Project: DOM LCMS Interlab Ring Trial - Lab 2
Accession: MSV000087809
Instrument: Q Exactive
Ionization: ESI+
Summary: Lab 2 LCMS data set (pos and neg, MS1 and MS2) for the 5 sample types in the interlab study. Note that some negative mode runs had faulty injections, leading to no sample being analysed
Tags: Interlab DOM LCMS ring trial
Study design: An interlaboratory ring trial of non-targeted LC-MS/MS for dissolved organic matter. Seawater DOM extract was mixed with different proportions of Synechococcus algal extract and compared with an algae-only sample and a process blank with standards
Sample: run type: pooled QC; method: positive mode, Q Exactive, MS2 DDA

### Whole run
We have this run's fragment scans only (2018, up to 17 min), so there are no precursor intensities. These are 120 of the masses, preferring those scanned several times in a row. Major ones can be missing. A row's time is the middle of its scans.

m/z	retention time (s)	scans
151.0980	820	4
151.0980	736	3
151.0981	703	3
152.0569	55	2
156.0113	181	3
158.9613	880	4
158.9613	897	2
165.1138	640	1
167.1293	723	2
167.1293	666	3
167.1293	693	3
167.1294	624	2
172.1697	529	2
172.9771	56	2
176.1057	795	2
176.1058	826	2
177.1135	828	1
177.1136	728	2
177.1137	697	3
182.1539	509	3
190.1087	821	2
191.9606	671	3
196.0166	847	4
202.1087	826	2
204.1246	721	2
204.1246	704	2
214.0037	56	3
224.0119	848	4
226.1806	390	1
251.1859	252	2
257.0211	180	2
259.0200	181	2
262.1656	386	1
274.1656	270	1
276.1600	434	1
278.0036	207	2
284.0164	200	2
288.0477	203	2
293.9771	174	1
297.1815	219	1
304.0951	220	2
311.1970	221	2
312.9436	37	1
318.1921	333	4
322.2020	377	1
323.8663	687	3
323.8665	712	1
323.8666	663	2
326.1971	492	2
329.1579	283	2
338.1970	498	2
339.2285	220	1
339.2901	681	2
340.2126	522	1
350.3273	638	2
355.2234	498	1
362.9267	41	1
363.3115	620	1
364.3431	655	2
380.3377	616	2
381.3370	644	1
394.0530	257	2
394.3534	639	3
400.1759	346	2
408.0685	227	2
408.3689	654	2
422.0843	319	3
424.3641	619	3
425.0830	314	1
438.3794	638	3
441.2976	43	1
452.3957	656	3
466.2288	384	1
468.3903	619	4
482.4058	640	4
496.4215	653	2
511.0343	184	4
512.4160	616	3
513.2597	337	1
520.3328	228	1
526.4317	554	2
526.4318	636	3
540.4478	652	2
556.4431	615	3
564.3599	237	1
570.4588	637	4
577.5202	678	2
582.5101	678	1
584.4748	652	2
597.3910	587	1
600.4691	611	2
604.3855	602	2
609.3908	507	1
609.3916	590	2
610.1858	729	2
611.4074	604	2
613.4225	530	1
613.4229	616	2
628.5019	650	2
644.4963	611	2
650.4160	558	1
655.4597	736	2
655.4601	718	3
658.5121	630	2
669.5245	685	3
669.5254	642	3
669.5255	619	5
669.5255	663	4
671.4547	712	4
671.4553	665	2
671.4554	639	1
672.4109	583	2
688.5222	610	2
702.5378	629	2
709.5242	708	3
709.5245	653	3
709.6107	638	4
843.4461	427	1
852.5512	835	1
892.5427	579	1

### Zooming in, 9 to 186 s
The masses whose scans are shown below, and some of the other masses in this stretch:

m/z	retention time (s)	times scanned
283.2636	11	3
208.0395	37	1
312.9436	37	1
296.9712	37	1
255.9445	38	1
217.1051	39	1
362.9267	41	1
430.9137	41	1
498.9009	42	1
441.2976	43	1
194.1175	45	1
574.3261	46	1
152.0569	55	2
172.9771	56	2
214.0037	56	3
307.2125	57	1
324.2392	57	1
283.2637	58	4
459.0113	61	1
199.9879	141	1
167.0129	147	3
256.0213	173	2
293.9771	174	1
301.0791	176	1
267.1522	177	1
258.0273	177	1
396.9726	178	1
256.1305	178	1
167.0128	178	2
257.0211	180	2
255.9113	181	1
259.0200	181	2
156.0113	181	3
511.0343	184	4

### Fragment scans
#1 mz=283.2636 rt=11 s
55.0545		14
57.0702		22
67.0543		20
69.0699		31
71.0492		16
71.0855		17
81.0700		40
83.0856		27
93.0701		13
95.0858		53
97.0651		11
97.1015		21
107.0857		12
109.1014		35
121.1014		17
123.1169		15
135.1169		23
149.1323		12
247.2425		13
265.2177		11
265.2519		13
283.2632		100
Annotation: C18H35O2+; most likely C18H34O2 as [M+H]+. No structure assigned. Estimated probability 0.81.
Annotated peaks: 55.0545 C4H7+; 57.0702 C4H9+; 67.0543 C5H7+; 69.0699 C5H9+; 71.0492 C4H7O+; 71.0855 C5H11+; 81.0700 C6H9+; 83.0856 C6H11+; 93.0701 C7H9+; 95.0858 C7H11+ (C11H24O2 lost); 97.0651 C6H9O+ (C12H26O lost); 97.1015 C7H13+ (C11H22O2 lost); 107.0857 C8H11+; 109.1014 C8H13+ (C10H22O2 lost); 121.1014 C9H13+; 123.1169 C9H15+ (C9H20O2 lost); 135.1169 C10H15+; 149.1323 C11H17+; 247.2425 C18H31+ (2 H2O lost); 283.2632 C18H35O2+ (precursor)

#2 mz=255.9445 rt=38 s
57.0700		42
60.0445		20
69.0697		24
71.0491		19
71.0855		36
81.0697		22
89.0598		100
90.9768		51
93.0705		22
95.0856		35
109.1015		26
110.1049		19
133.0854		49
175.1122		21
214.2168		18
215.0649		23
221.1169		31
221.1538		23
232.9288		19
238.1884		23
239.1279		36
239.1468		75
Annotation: No formula scored well. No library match.

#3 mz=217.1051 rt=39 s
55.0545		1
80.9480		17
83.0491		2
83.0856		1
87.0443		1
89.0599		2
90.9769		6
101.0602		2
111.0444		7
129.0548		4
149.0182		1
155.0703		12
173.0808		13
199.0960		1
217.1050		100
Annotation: Small ions: 89.0599 C4H9O2+, 83.0491 C5H7O+. No formula scored well. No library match.

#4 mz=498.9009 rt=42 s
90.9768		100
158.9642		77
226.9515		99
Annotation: Likely salt cluster ion. Estimated probability 0.96.

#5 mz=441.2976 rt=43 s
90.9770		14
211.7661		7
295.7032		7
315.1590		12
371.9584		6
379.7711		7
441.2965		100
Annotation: Composition C26H42NaO4+; not identified further. Another ion of the same compound would help confirm this.

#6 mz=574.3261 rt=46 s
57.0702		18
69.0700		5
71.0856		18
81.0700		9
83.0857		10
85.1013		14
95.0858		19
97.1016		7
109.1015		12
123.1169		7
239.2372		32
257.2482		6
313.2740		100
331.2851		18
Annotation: A weak lead: SQMG 16:0, C25H48O11S, [M+NH4]+. Estimated probability 0.58.
Annotated peaks: 57.0702 C4H9+; 69.0700 C5H9+; 71.0856 C5H11+; 81.0700 C6H9+; 83.0857 C6H11+; 85.1013 C6H13+; 95.0858 C7H11+; 97.1016 C7H13+; 109.1015 C8H13+; 123.1169 C9H15+; 239.2372 C16H31O+; 257.2482 C16H33O2+; 313.2740 C19H37O3+; 331.2851 C19H39O4+

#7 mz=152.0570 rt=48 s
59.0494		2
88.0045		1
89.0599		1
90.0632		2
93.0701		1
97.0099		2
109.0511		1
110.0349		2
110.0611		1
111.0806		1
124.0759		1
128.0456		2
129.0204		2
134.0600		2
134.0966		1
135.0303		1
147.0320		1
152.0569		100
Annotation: Composition C5H6N5O+; not identified further.

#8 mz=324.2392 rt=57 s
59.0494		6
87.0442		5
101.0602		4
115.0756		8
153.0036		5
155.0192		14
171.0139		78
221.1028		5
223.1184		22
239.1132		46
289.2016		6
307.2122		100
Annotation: Losses from the precursor: NH3 to 307.2122. Small ions: 115.0756 C6H11O2+, 59.0494 C3H7O+. No formula scored well. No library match.

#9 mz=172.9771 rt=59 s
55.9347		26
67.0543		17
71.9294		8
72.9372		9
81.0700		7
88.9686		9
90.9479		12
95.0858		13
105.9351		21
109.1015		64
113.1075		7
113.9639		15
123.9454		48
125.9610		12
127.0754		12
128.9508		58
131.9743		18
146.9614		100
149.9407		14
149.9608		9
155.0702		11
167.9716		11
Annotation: Probably not a sample metabolite as such: iron adduct ion, FeC4H7NO3+. Estimated probability 0.95.

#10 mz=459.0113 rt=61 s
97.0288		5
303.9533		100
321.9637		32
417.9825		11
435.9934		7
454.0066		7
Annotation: Likely inorganic or metal-containing ion. Estimated probability 0.80.

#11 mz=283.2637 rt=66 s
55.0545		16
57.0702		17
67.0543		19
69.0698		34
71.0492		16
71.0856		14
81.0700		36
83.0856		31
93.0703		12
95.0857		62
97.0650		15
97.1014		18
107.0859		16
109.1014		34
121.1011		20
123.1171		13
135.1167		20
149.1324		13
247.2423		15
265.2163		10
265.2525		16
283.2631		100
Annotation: C18H35O2+; most likely C18H34O2 as [M+H]+. No structure assigned. Estimated probability 0.81.
Annotated peaks: 55.0545 C4H7+; 57.0702 C4H9+; 67.0543 C5H7+; 69.0698 C5H9+; 71.0492 C4H7O+; 71.0856 C5H11+; 81.0700 C6H9+; 83.0856 C6H11+; 93.0703 C7H9+; 95.0857 C7H11+ (C11H24O2 lost); 97.0650 C6H9O+ (C12H26O lost); 97.1014 C7H13+ (C11H22O2 lost); 107.0859 C8H11+; 109.1014 C8H13+ (C10H22O2 lost); 121.1011 C9H13+; 123.1171 C9H15+ (C9H20O2 lost); 135.1167 C10H15+; 149.1324 C11H17+; 247.2423 C18H31+ (2 H2O lost); 265.2525 C18H33O+ (H2O lost); 283.2631 C18H35O2+ (precursor)

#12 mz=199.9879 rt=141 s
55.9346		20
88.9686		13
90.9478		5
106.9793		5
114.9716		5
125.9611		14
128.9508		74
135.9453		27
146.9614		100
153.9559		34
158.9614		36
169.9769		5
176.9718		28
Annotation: Likely inorganic or metal-containing ion. Estimated probability 0.80.

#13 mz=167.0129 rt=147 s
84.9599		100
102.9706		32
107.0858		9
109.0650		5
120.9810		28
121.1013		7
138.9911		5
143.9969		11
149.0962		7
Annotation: Likely inorganic or metal-containing ion. Estimated probability 0.80.

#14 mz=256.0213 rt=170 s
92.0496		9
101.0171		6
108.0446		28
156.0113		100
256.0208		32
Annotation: [M+H]+, C9H9N3O2S2, Nc1ccc(S(=O)(=O)Nc2nccs2)cc1, Sulfathiazole [level 2]. Belongs to Benzene and substituted derivatives.
Annotated peaks: 92.0496 C6H6N+ (*c1ccc(N)cc1); 101.0171 C3H5N2S+ (C6H5NO2S lost); 108.0446 C6H6NO+ (C3H4N2OS2 lost); 156.0113 C6H6NO2S+ (*S(=O)(=O)c1ccc(N)cc1); 256.0208 C9H10N3O2S2+ (precursor)

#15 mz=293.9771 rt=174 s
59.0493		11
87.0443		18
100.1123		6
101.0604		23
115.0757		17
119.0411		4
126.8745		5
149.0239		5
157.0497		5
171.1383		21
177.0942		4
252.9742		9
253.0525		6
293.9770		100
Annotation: Composition C9H9KN3O2S2+; not identified further. Another ion of the same compound would help confirm this.

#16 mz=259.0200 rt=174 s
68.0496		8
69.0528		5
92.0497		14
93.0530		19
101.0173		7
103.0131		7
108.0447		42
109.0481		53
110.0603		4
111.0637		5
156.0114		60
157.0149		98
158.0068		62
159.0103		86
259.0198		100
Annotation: No formula scored well. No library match.

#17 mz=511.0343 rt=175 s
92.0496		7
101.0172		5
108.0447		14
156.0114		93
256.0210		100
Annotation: The ion at 256.0210 would be the monomer if this is a proton-bound dimer. Small ions: 108.0447 C6H6NO+, 92.0496 C6H6N+. No formula scored well. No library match.

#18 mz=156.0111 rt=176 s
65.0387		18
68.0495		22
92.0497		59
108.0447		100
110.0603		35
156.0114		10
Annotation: Sulfanilic acid, Nc1ccc(S(=O)(=O)O)cc1; C6H7NO3S, [M+H-H2O]+. No standard was run. Estimated probability 0.99. Likely class: Benzene and substituted derivatives.
Candidates for C6H7NO3S [M+H-H2O]+, with the chance of each: Sulfanilic acid, Nc1ccc(S(=O)(=O)O)cc1 (0.99); something else (0.01)
Annotated peaks: 65.0387 C5H5+ (CHNO2S lost); 68.0495 C4H6N+ (C2O2S lost); 92.0497 C6H6N+ (*c1ccc(N)cc1); 108.0447 C6H6NO+ (OS lost); 156.0114 C6H6NO2S+ (precursor)

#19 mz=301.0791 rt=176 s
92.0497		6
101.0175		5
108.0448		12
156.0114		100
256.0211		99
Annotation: Losses from the precursor: C2H7N to 256.0211. Small ions: 108.0448 C6H6NO+, 92.0497 C6H6N+. Candidate ion formulas, none certain: C11H17N4O2S2+, score 0.31. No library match.

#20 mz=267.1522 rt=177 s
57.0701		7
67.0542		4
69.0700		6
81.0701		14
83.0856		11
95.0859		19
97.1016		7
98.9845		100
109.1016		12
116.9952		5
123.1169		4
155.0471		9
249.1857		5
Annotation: Small ions: 109.1016 C8H13+, 97.1016 C7H13+, 95.0859 C7H11+, 83.0856 C6H11+, 81.0701 C6H9+, 69.0700 C5H9+, 57.0701 C4H9+. No formula scored well. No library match.

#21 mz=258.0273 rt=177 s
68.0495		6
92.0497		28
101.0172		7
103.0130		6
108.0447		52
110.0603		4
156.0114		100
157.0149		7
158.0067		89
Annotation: Small ions: 108.0447 C6H6NO+, 92.0497 C6H6N+, 68.0495 C4H6N+. No formula scored well. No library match.

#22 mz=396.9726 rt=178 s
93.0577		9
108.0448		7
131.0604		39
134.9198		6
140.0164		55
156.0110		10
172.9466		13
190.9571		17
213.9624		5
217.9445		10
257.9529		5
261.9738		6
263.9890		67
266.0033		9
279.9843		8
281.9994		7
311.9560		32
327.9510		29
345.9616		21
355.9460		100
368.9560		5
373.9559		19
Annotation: Likely inorganic or metal-containing ion. Estimated probability 0.65.

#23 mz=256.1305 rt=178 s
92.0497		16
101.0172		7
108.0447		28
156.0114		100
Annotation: Ion formula probably C14H19NNaO2+. Another ion of the same compound would help confirm this. Much of the strong signal is not assigned to this ion.

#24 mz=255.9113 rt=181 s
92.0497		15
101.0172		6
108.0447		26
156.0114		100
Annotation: No formula scored well. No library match.

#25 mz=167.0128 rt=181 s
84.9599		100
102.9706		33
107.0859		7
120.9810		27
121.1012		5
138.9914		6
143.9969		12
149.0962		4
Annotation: Likely inorganic or metal-containing ion. Estimated probability 0.80.

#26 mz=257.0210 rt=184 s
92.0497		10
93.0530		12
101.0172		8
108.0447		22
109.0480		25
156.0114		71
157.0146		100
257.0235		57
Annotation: Small ions: 108.0447 C6H6NO+, 92.0497 C6H6N+. No formula scored well. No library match.

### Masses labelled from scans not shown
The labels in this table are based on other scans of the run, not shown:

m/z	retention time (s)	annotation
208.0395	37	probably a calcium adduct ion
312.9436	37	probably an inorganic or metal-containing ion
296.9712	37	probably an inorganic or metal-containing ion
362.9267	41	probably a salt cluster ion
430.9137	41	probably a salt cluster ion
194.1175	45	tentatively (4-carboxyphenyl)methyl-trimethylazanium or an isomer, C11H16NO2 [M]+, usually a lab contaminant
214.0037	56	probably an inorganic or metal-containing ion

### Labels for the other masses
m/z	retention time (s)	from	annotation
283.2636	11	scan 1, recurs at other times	probably C18H34O2 [M+H]+ (perhaps background, or a peak's tail)
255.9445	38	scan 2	unknown
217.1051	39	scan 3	unknown
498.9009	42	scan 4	probably a salt cluster ion
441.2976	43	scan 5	probably C26H42NaO4+
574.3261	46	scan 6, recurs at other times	tentatively SQMG 16:0, C25H48O11S [M+NH4]+ (perhaps background, or a peak's tail)
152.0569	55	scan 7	probably C5H6N5O+
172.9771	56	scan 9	probably an iron adduct ion
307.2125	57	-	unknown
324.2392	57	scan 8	unknown
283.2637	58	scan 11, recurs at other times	probably C18H34O2 [M+H]+ (perhaps background, or a peak's tail)
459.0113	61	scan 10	probably an inorganic or metal-containing ion
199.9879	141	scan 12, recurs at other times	probably an inorganic or metal-containing ion (perhaps background, or a peak's tail)
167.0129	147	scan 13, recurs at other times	probably an inorganic or metal-containing ion (perhaps background, or a peak's tail)
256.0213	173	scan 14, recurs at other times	putatively Sulfathiazole, C9H9N3O2S2 [M+H]+, often an added standard (perhaps background, or a peak's tail)
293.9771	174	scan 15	probably C9H9KN3O2S2+
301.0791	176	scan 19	unknown
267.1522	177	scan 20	unknown
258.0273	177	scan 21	unknown
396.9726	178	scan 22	probably an inorganic or metal-containing ion
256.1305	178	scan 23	tentatively C14H19NNaO2+ (the spectrum may be mixed)
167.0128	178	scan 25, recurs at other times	probably an inorganic or metal-containing ion (perhaps background, or a peak's tail)
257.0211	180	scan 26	unknown
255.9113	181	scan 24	unknown
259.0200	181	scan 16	unknown
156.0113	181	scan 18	Sulfanilic acid, C6H7NO3S [M+H-H2O]+, usually a lab contaminant
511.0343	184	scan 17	unknown